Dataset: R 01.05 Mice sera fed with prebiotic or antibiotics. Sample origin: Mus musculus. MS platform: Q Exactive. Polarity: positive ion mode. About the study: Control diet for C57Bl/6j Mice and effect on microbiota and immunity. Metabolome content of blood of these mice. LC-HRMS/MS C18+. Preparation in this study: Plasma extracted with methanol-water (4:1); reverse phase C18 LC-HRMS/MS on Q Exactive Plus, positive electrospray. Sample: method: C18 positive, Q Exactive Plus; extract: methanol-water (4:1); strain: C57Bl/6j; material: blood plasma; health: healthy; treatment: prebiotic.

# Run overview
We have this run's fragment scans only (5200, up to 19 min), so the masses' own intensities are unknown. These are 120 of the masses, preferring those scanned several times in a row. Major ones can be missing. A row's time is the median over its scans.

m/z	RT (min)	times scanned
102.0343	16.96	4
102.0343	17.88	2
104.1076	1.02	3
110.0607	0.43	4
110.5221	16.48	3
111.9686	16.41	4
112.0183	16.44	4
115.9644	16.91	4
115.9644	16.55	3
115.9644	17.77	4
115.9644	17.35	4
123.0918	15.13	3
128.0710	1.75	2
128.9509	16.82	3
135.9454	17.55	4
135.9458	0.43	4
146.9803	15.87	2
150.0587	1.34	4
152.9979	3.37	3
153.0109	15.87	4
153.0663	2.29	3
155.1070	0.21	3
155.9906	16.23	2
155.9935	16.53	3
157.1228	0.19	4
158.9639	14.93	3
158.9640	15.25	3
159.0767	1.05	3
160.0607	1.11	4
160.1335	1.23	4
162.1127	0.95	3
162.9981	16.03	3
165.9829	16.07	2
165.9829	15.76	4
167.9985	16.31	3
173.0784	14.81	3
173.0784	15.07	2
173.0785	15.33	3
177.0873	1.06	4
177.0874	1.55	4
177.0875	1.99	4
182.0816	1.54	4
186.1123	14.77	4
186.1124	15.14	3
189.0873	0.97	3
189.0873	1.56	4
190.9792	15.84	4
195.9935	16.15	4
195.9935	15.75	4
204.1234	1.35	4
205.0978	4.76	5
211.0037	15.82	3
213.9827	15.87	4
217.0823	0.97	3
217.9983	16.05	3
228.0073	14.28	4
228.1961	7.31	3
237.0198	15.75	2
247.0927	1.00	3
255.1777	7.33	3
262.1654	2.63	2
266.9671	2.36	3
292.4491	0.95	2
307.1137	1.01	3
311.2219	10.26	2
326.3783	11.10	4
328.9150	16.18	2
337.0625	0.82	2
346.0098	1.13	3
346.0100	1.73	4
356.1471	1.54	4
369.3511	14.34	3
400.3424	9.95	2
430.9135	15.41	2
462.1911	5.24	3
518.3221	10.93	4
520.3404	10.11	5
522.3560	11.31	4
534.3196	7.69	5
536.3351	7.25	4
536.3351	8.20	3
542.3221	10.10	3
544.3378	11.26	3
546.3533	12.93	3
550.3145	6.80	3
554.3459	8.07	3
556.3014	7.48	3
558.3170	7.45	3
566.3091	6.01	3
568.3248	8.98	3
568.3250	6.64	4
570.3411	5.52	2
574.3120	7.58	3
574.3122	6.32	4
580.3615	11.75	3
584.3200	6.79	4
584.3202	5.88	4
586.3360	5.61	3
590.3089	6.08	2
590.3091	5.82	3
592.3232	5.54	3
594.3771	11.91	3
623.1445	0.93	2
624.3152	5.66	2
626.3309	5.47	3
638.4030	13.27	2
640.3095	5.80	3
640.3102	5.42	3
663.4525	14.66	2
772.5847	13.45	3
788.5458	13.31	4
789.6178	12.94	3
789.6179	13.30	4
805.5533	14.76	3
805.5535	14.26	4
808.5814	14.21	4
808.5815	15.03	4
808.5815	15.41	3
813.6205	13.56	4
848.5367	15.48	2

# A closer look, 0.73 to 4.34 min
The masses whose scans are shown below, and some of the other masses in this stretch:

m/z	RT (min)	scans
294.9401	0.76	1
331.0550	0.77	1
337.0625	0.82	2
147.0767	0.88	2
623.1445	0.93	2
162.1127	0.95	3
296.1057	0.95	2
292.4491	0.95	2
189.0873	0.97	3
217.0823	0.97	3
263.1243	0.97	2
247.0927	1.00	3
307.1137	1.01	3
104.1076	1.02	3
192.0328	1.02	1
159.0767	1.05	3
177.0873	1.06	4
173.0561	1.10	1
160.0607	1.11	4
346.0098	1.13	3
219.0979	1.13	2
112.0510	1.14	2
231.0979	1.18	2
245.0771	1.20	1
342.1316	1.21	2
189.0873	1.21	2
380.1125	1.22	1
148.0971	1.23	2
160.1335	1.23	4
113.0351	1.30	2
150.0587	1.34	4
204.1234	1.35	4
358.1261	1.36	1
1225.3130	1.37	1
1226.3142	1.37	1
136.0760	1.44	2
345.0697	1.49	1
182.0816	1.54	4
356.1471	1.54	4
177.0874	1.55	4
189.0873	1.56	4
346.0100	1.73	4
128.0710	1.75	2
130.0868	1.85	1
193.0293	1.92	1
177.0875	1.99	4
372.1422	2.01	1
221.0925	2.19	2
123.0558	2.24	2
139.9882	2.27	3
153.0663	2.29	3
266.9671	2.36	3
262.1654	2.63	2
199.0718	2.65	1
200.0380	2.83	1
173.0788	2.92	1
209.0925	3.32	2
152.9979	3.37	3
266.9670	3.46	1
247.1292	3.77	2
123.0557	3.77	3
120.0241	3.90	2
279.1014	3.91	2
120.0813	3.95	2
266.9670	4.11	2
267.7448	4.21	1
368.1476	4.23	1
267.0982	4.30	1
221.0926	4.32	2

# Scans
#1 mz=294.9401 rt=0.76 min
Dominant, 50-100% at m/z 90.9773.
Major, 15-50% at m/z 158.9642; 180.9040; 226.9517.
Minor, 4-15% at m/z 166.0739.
Likely salt cluster ion. Estimated probability 0.65.

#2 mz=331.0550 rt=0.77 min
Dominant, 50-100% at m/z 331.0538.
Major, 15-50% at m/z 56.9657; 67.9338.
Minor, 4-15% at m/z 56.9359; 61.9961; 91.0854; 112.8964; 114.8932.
Likely inorganic or metal-containing ion. Estimated probability 0.65.

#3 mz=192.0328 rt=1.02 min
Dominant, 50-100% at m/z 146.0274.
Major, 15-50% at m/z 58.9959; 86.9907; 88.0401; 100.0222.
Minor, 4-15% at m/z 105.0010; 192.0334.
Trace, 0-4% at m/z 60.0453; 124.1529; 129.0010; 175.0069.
[M+H]+ of C6H9NO4S; best candidate, uncertain: 2-methyl-1,3-thiazolidine-2,4-dicarboxylic acid, CC1(C(=O)O)NC(C(=O)O)CS1. Estimated probability 0.61. Likely class: Carboxylic acids and derivatives.
Chance of each structure for C6H9NO4S [M+H]+:
2-methyl-1,3-thiazolidine-2,4-dicarboxylic acid, CC1(C(=O)O)NC(C(=O)O)CS1: 0.61
2-(carboxymethyl)-1,3-thiazolidine-4-carboxylic acid, O=C(O)CC1NC(C(=O)O)CS1: 0.06
thiomorpholine-3,5-dicarboxylic acid, O=C(O)C1CSCC(C(=O)O)N1: 0.06
thiomorpholine-2,5-dicarboxylic acid, O=C(O)C1CSC(C(=O)O)CN1: 0.05
2-methyl-1,3-thiazolidine-2,5-dicarboxylic acid, CC1(C(=O)O)NCC(C(=O)O)S1: 0.04
something else: 0.18
Annotated peaks:
58.9959: C2H3S+
86.9907: C3H3OS+
88.0401: C3H6NO2+
100.0222: C4H6NS+ (C2H4O4 lost)
105.0010: C3H5O2S+ (C3H5NO2 lost)
146.0274: C5H8NO2S+ (CH2O2 lost)
192.0334: C6H10NO4S+ precursor

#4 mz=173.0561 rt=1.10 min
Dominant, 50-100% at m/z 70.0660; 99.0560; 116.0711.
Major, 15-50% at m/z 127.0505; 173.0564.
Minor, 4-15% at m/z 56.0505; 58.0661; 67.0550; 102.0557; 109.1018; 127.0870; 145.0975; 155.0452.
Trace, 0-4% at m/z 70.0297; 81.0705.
Ion formula C6H9N2O4+; adduct and structure open. Estimated probability 0.99.
Chance of each structure for C6H8N2O4 [M+H]+:
2-(4-methyl-2,5-dioxoimidazolidin-1-yl)acetic acid, CC1NC(=O)N(CC(=O)O)C1=O: 0.27
2-(2,3-dioxopiperazin-1-yl)acetic acid, O=C(O)CN1CCNC(=O)C1=O: 0.03
something else: 0.70
Annotated peaks:
56.0505: C3H6N+
58.0661: C3H8N+
67.0550: C5H7+
70.0660: C4H8N+
99.0560: C4H7N2O+ (C2H2O3 lost)
102.0557: C4H8NO2+ (C2HNO2 lost)
127.0505: C5H7N2O2+ (CH2O2 lost)
155.0452: C6H7N2O3+ (H2O lost)
173.0564: C6H9N2O4+ precursor

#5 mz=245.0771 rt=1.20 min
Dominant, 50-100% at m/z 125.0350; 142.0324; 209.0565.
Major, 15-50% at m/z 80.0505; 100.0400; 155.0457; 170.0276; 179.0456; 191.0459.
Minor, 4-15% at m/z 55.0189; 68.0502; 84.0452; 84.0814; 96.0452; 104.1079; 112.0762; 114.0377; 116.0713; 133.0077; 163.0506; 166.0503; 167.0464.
[M+H]+ of C9H12N2O6; best candidate, uncertain: Pseudouridine, O=c1[nH]cc(C2OC(CO)C(O)C2O)c(=O)[nH]1. Estimated probability 0.52.
Chance of each structure for C9H12N2O6 [M+H]+:
Pseudouridine, O=c1[nH]cc(C2OC(CO)C(O)C2O)c(=O)[nH]1: 0.52
5-(3,4,5-trihydroxyoxan-2-yl)-1H-pyrimidine-2,4-dione, O=c1[nH]cc(C2OCC(O)C(O)C2O)c(=O)[nH]1: 0.09
O=c1[nH]cc(C2(O)CC(O)C(CO)O2)c(=O)[nH]1: 0.04
O=C1C=NC(C2OC(CO)C(O)C2O)C(=O)N1: 0.04
something else: 0.31
Annotated peaks:
55.0189: C3H3O+
68.0502: C4H6N+
80.0505: C5H6N+
84.0452: C4H6NO+
84.0814: C5H10N+
96.0452: C5H6NO+
100.0400: C4H6NO2+
112.0762: C6H10NO+
116.0713: C5H10NO2+
125.0350: C5H5N2O2+
155.0457: C6H7N2O3+ (C3H6O3 lost)
163.0506: C8H7N2O2+
166.0503: C8H8NO3+ (CH5NO3 lost)
167.0464: C7H7N2O3+ (C2H6O3 lost)
179.0456: C8H7N2O3+
191.0459: C9H7N2O3+ (3 H2O lost)
209.0565: C9H9N2O4+ (2 H2O lost)

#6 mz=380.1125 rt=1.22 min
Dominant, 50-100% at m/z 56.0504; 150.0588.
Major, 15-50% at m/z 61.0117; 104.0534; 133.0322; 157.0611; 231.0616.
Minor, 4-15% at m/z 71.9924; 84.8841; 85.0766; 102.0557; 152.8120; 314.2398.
Likely formula C13H21N3O8S ([M+H]+, ion C13H22N3O8S+). Estimated probability 0.80.
Chance of each structure for C13H21N3O8S [M+H]+:
Asp-Asp-Met, CSCCC(NC(=O)C(CC(=O)O)NC(=O)C(N)CC(=O)O)C(=O)O: 0.13
CSCCC(NC(=O)C(CC(C(=O)O)C(=O)O)NC(=O)CN)C(=O)O (in silico): 0.05
CSCCC(NC(=O)C(CCC(=O)O)NC(=O)C(N)C(=O)O)C(=O)O (in silico): 0.04
something else: 0.78
Annotated peaks:
56.0504: C3H6N+
61.0117: C2H5S+
85.0766: C4H9N2+
102.0557: C4H8NO2+
104.0534: C4H10NS+
133.0322: C5H9O2S+
150.0588: C5H12NO2S+
157.0611: C6H9N2O3+
231.0616: C8H11N2O6+

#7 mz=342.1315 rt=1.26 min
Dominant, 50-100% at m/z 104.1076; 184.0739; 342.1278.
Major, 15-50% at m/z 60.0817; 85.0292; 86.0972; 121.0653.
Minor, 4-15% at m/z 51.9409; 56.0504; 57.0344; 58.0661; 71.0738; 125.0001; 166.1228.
Candidate ion formulas, none certain: C12H25NO8P+ 0.79; C17H21NNaO5+ 0.12. Assuming C12H25NO8P+: peaks explained: 184.0739 C5H15NO4P+, 166.1228 C10H16NO+, 125.0001 C2H6O4P+, 121.0653 C8H9O+, 104.1076 C5H14NO+, 86.0972 C5H12N+, 85.0292 C4H5O2+, 60.0817 C3H10N+, 58.0661 C3H8N+, 57.0344 C3H5O+, 56.0504 C3H6N+.

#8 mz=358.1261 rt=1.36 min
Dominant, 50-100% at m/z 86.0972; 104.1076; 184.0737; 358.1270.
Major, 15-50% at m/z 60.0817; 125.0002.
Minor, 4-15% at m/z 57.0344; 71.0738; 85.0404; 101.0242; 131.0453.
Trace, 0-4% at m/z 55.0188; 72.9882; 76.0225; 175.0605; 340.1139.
A weak lead: LPC 4:1;O2, C12H24NO9P, [M+H]+. Estimated probability 0.55.
Annotated peaks:
57.0344: C3H5O+
60.0817: C3H10N+
86.0972: C5H12N+
101.0242: C4H5O3+
104.1076: C5H14NO+
125.0002: C2H6O4P+
184.0737: C5H15NO4P+
358.1270: C12H25NO9P+ precursor

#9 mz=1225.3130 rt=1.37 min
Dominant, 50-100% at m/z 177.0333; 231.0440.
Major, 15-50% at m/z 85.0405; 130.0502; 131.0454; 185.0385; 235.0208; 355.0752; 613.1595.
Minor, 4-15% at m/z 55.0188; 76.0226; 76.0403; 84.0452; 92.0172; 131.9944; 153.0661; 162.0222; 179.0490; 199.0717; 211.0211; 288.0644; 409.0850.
By mass alone: 130.0502 C5H8NO3+, 85.0405 C3H5N2O+, 84.0452 C4H6NO+, 76.0403 C2H6NO2+, 55.0188 C3H3O+.

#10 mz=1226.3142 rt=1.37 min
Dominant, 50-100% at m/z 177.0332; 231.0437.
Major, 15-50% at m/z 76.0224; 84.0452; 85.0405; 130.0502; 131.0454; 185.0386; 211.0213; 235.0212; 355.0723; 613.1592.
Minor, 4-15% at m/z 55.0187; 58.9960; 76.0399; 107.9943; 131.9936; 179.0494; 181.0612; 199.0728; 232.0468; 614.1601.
By mass alone: 130.0502 C5H8NO3+, 85.0405 C3H5N2O+, 84.0452 C4H6NO+, 76.0399 C2H6NO2+, 55.0187 C3H3O+.

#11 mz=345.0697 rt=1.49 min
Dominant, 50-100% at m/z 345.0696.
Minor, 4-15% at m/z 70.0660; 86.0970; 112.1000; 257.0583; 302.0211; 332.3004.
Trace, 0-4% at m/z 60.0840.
Ion formula probably C11H18KN2O8+. This ion alone may not settle the call. Estimated probability 0.62.
Annotated peaks:
70.0660: C4H8N+
86.0970: C5H12N+
345.0696: C11H18KN2O8+ precursor

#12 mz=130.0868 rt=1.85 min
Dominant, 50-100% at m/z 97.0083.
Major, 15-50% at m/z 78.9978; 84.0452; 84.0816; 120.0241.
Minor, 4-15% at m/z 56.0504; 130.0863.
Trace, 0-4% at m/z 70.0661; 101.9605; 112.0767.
Ion formula C6H12NO2+; adduct and structure open. Some main peaks are unassigned, so the spectrum may be mixed.

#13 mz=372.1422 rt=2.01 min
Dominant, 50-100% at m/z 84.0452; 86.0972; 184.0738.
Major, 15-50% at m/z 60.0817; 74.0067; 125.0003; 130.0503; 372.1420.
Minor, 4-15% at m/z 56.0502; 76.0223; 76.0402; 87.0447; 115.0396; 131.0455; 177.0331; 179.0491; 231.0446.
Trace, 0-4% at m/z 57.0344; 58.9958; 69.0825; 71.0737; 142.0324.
By mass alone: 130.0503 C5H8NO3+, 86.0972 C5H12N+, 84.0452 C4H6NO+, 76.0402 C2H6NO2+, 60.0817 C3H10N+, 56.0502 C3H6N+.

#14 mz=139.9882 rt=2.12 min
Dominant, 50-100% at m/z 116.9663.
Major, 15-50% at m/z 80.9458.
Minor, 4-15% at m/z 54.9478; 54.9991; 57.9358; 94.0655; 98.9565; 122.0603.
Likely inorganic or metal-containing ion. Estimated probability 0.80.

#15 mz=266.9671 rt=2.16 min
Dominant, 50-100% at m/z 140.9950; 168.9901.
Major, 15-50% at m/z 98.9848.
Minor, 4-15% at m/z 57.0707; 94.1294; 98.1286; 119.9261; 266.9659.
[M+H]+ of C3H8O10P2; best candidate, uncertain: 2,3-Bisphosphoglyceric acid, O=C(O)C(COP(=O)(O)O)OP(=O)(O)O. Estimated probability 0.57. Likely class: Organic phosphonic acids and derivatives.
Chance of each structure for C3H8O10P2 [M+H]+:
2,3-Bisphosphoglyceric acid, O=C(O)C(COP(=O)(O)O)OP(=O)(O)O: 0.57
1,3-Bisphosphoglyceric acid, O=C(OP(=O)(O)O)C(O)COP(=O)(O)O: 0.09
(1,2-dihydroxy-3-oxo-3-phosphonooxypropyl)phosphonic acid, O=C(OP(=O)(O)O)C(O)C(O)P(=O)(O)O: 0.03
something else: 0.31
Annotated peaks:
98.9848: H4O4P+
140.9950: C2H6O5P+
168.9901: C3H6O6P+ (H3PO4 lost)
266.9659: C3H9O10P2+ precursor

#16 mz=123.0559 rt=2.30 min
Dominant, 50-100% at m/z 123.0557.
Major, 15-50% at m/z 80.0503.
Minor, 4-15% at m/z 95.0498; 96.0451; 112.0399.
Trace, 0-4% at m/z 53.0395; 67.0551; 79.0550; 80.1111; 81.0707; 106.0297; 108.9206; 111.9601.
Likely Nicotinamide, NC(=O)c1cccnc1 (C6H6N2O, [M+H]+). Estimated probability 0.82. Likely class: Pyridines and derivatives.
Chance of each structure for C6H6N2O [M+H]+:
Nicotinamide, NC(=O)c1cccnc1: 0.82
something else: 0.18
Annotated peaks:
53.0395: C4H5+ (C2H2N2O lost)
67.0551: C5H7+ (CN2O lost)
80.0503: C5H6N+ (HNCO lost)
96.0451: C5H6NO+ (HCN lost)
106.0297: C6H4NO+ (NH3 lost)
123.0557: C6H7N2O+ precursor

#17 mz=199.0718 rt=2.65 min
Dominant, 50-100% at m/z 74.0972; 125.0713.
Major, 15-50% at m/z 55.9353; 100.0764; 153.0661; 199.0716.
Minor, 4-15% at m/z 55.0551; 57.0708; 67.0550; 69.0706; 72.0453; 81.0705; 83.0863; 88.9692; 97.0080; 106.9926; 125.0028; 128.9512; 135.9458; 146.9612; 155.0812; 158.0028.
Neutral losses: CH2O2 to 153.0661, C2H2O3 to 125.0713. By mass alone: 100.0764 C5H10NO+, 81.0705 C6H9+, 72.0453 C3H6NO+, 69.0706 C5H9+, 67.0550 C5H7+, 55.0551 C4H7+.

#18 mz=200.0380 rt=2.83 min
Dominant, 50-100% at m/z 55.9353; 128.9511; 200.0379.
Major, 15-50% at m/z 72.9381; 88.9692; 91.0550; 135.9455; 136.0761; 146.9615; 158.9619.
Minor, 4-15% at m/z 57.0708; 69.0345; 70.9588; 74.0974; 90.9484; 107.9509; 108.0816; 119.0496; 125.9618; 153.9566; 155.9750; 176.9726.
By mass alone: 108.0816 C7H10N+, 91.0550 C7H7+, 69.0345 C4H5O+, 57.0708 C4H9+.

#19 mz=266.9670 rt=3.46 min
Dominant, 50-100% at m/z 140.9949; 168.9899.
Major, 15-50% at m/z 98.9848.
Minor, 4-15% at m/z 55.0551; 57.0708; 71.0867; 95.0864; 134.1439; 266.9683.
[M+H]+ of C3H8O10P2; best candidate, uncertain: 2,3-Bisphosphoglyceric acid, O=C(O)C(COP(=O)(O)O)OP(=O)(O)O. Estimated probability 0.57. Likely class: Organic phosphonic acids and derivatives.
Chance of each structure for C3H8O10P2 [M+H]+:
2,3-Bisphosphoglyceric acid, O=C(O)C(COP(=O)(O)O)OP(=O)(O)O: 0.57
1,3-Bisphosphoglyceric acid, O=C(OP(=O)(O)O)C(O)COP(=O)(O)O: 0.09
(1,2-dihydroxy-3-oxo-3-phosphonooxypropyl)phosphonic acid, O=C(OP(=O)(O)O)C(O)C(O)P(=O)(O)O: 0.03
something else: 0.31
Annotated peaks:
98.9848: H4O4P+
140.9949: C2H6O5P+
168.9899: C3H6O6P+ (H3PO4 lost)
266.9683: C3H9O10P2+ precursor

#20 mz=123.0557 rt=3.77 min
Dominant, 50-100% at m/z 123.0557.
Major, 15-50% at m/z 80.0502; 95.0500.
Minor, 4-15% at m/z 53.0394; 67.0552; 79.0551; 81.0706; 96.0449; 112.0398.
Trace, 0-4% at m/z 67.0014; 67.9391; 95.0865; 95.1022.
Ion formula C6H7N2O+; adduct and structure open.

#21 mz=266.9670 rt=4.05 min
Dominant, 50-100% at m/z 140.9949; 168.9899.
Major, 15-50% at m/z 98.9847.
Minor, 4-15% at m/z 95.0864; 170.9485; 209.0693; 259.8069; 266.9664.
[M+H]+ of C3H8O10P2; a weak lead is 2,3-Bisphosphoglyceric acid, O=C(O)C(COP(=O)(O)O)OP(=O)(O)O or something close to it. Estimated probability 0.62. Likely class: Organic phosphonic acids and derivatives.
Chance of each structure for C3H8O10P2 [M+H]+:
2,3-Bisphosphoglyceric acid, O=C(O)C(COP(=O)(O)O)OP(=O)(O)O: 0.38
1,3-Bisphosphoglyceric acid, O=C(OP(=O)(O)O)C(O)COP(=O)(O)O: 0.09
(1,2-dihydroxy-3-oxo-3-phosphonooxypropyl)phosphonic acid, O=C(OP(=O)(O)O)C(O)C(O)P(=O)(O)O: 0.03
something else: 0.50
Annotated peaks:
98.9847: H4O4P+
140.9949: C2H6O5P+
168.9899: C3H6O6P+ (H3PO4 lost)
266.9664: C3H9O10P2+ precursor

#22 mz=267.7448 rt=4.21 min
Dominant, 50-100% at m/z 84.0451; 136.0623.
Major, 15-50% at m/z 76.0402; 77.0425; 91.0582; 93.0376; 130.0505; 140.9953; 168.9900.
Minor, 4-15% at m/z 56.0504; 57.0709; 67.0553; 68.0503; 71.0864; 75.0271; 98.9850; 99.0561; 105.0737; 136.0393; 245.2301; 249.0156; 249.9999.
By mass alone: 67.0553 C5H7+, 57.0709 C4H9+, 56.0504 C3H6N+.

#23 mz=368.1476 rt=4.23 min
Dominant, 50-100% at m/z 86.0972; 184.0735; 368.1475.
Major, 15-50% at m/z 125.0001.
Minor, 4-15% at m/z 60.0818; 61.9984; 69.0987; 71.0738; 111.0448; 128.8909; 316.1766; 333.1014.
Candidate ion formulas, none certain: C19H23NNaO5+ 0.19. By mass alone: 111.0448 C6H7O2+, 86.0972 C5H12N+, 60.0818 C3H10N+.

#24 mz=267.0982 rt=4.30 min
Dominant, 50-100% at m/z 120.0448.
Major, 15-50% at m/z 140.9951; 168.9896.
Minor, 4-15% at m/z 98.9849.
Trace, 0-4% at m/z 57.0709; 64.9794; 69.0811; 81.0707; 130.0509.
Likely Aminobenzoyl-glutamate, Nc1ccc(C(=O)NC(CCC(=O)O)C(=O)O)cc1 (C12H14N2O5, [M+H]+). Estimated probability 0.71.
Chance of each structure for C12H14N2O5 [M+H]+:
Aminobenzoyl-glutamate, Nc1ccc(C(=O)NC(CCC(=O)O)C(=O)O)cc1: 0.71
something else: 0.29
Annotated peaks:
120.0448: C7H6NO+

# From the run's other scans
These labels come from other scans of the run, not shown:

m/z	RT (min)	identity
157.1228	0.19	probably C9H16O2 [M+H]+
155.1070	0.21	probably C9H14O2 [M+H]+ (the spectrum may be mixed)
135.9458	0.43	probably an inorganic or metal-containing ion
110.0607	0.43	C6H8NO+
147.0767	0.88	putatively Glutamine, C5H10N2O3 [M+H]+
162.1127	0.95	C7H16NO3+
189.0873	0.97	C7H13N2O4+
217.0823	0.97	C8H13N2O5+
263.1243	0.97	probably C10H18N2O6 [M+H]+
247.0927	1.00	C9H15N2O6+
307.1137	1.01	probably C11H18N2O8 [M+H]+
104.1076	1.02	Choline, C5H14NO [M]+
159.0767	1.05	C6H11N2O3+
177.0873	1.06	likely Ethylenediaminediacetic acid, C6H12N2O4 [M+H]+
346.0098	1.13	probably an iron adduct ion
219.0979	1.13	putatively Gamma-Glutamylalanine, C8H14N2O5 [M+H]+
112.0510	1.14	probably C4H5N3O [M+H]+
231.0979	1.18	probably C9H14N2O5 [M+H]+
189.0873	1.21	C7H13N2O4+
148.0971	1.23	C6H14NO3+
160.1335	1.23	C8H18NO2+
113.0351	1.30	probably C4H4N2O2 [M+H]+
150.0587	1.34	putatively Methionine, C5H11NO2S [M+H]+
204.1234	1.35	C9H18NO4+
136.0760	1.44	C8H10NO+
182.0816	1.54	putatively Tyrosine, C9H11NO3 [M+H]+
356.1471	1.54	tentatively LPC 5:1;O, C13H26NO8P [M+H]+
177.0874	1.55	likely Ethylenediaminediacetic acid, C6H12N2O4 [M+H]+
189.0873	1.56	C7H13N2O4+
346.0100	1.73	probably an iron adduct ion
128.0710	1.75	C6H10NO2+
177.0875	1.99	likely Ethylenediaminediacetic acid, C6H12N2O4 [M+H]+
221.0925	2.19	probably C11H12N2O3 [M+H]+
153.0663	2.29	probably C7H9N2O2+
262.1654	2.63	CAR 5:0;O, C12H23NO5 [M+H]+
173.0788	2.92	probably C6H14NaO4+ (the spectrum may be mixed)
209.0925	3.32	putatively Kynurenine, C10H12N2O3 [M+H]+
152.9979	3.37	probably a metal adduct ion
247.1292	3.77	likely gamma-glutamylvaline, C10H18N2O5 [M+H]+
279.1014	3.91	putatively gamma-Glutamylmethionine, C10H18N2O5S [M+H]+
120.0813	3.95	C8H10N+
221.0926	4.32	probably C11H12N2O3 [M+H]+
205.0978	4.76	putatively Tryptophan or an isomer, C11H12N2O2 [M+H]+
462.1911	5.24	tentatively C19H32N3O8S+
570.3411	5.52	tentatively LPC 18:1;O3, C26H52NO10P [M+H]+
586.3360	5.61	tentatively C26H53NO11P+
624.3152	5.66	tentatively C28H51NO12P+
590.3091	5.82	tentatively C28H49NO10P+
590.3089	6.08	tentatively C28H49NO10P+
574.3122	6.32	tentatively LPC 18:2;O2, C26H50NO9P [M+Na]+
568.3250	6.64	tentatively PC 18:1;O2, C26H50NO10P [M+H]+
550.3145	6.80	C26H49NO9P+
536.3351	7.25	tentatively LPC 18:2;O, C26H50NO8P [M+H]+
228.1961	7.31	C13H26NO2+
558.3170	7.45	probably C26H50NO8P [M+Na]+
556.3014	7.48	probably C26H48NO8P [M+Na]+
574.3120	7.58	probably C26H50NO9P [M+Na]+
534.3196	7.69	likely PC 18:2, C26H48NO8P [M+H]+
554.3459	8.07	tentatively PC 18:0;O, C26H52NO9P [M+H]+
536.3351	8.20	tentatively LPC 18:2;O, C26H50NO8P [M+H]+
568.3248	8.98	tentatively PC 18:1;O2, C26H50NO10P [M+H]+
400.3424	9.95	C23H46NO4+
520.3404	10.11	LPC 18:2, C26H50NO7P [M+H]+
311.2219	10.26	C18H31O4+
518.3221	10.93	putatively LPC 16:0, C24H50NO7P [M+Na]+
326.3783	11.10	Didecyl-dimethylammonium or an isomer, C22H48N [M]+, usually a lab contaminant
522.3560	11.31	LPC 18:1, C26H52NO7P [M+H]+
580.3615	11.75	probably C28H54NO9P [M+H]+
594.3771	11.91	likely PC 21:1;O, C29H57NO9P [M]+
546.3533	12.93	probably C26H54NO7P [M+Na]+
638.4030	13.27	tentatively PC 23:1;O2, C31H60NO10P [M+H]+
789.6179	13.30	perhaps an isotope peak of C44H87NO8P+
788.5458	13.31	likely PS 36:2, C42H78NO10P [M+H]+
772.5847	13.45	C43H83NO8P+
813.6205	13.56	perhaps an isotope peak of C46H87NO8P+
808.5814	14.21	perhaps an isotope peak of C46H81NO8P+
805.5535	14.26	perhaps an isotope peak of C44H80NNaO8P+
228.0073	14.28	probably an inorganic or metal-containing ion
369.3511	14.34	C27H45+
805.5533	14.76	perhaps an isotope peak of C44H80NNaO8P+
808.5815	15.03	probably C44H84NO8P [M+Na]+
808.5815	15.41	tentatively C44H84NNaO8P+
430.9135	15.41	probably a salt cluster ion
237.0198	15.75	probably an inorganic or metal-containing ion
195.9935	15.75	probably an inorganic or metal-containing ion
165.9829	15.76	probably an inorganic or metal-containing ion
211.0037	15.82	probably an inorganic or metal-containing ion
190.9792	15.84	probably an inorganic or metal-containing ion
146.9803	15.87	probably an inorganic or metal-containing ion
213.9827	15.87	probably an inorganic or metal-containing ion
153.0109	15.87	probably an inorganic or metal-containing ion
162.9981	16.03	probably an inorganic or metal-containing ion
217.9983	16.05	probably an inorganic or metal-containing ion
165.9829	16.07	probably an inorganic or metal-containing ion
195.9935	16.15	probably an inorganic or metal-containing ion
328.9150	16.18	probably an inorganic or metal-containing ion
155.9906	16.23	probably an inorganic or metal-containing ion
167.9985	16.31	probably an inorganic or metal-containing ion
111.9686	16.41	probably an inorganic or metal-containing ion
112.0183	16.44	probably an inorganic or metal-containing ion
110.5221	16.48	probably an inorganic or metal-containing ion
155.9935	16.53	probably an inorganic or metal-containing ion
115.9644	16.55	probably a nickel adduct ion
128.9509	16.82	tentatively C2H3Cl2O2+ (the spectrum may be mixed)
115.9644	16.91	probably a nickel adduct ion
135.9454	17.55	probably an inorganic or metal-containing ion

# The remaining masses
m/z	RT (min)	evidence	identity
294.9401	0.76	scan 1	probably a salt cluster ion
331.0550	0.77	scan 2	probably an inorganic or metal-containing ion
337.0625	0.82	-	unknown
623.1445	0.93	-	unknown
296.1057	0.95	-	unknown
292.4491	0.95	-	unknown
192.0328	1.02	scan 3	tentatively 2-methyl-1,3-thiazolidine-2,4-dicarboxylic acid, C6H9NO4S [M+H]+
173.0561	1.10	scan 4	C6H9N2O4+
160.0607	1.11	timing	probably [M+H-NH3]+ of the molecule that gives 177.0873 (likely Ethylenediaminediacetic acid)
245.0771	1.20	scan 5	tentatively Pseudouridine, C9H12N2O6 [M+H]+
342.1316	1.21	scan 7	unknown
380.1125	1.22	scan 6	probably C13H21N3O8S [M+H]+
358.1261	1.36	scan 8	tentatively LPC 4:1;O2, C12H24NO9P [M+H]+
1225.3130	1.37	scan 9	unknown
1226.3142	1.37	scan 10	unknown
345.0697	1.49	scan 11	tentatively C11H18KN2O8+
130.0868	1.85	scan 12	probably C6H12NO2+ (the spectrum may be mixed)
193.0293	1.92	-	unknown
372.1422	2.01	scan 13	unknown
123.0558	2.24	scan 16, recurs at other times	likely Nicotinamide, C6H6N2O [M+H]+ (perhaps background, or a peak's tail)
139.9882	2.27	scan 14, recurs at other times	probably an inorganic or metal-containing ion (perhaps background, or a peak's tail)
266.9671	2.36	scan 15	tentatively 2,3-Bisphosphoglyceric acid, C3H8O10P2 [M+H]+
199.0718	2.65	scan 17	unknown
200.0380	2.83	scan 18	unknown
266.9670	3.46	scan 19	tentatively 2,3-Bisphosphoglyceric acid, C3H8O10P2 [M+H]+
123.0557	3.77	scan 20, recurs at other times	probably C6H7N2O+ (perhaps background, or a peak's tail)
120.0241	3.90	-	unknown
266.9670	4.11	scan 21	tentatively 2,3-Bisphosphoglyceric acid or an isomer, C3H8O10P2 [M+H]+
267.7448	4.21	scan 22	unknown
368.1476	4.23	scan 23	unknown
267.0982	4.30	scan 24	likely Aminobenzoyl-glutamate, C12H14N2O5 [M+H]+
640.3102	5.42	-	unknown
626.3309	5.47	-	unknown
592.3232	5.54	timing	probably [M+Na]+ of the molecule that gives 570.3411 (tentatively LPC 18:1;O3)
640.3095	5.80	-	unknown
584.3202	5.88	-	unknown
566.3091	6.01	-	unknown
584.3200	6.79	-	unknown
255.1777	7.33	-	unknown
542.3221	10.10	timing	probably [M+Na]+ of the molecule that gives 520.3404 (LPC 18:2)
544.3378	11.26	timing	probably [M+Na]+ of the molecule that gives 522.3560 (LPC 18:1)
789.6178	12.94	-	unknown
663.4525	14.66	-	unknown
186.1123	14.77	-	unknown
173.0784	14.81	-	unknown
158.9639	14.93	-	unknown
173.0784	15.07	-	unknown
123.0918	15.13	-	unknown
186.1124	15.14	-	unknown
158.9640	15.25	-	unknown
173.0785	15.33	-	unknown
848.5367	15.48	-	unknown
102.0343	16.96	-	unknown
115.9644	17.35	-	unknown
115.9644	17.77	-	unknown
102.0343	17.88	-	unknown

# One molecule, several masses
- At 1.06 min, 2 masses probably come from one molecule, likely Ethylenediaminediacetic acid (C6H12N2O4): 177.0873 [M+H]+ and 160.0607 [M+H-NH3]+.
- At 5.52 min, 2 masses probably come from one molecule, tentatively LPC 18:1;O3 (C26H52NO10P): 570.3411 [M+H]+ and 592.3232 [M+Na]+.
- At 10.11 min, 2 masses probably come from one molecule, LPC 18:2 (C26H50NO7P): 520.3404 [M+H]+ and 542.3221 [M+Na]+.
- At 11.31 min, 2 masses probably come from one molecule, LPC 18:1 (C26H52NO7P): 522.3560 [M+H]+ and 544.3378 [M+Na]+.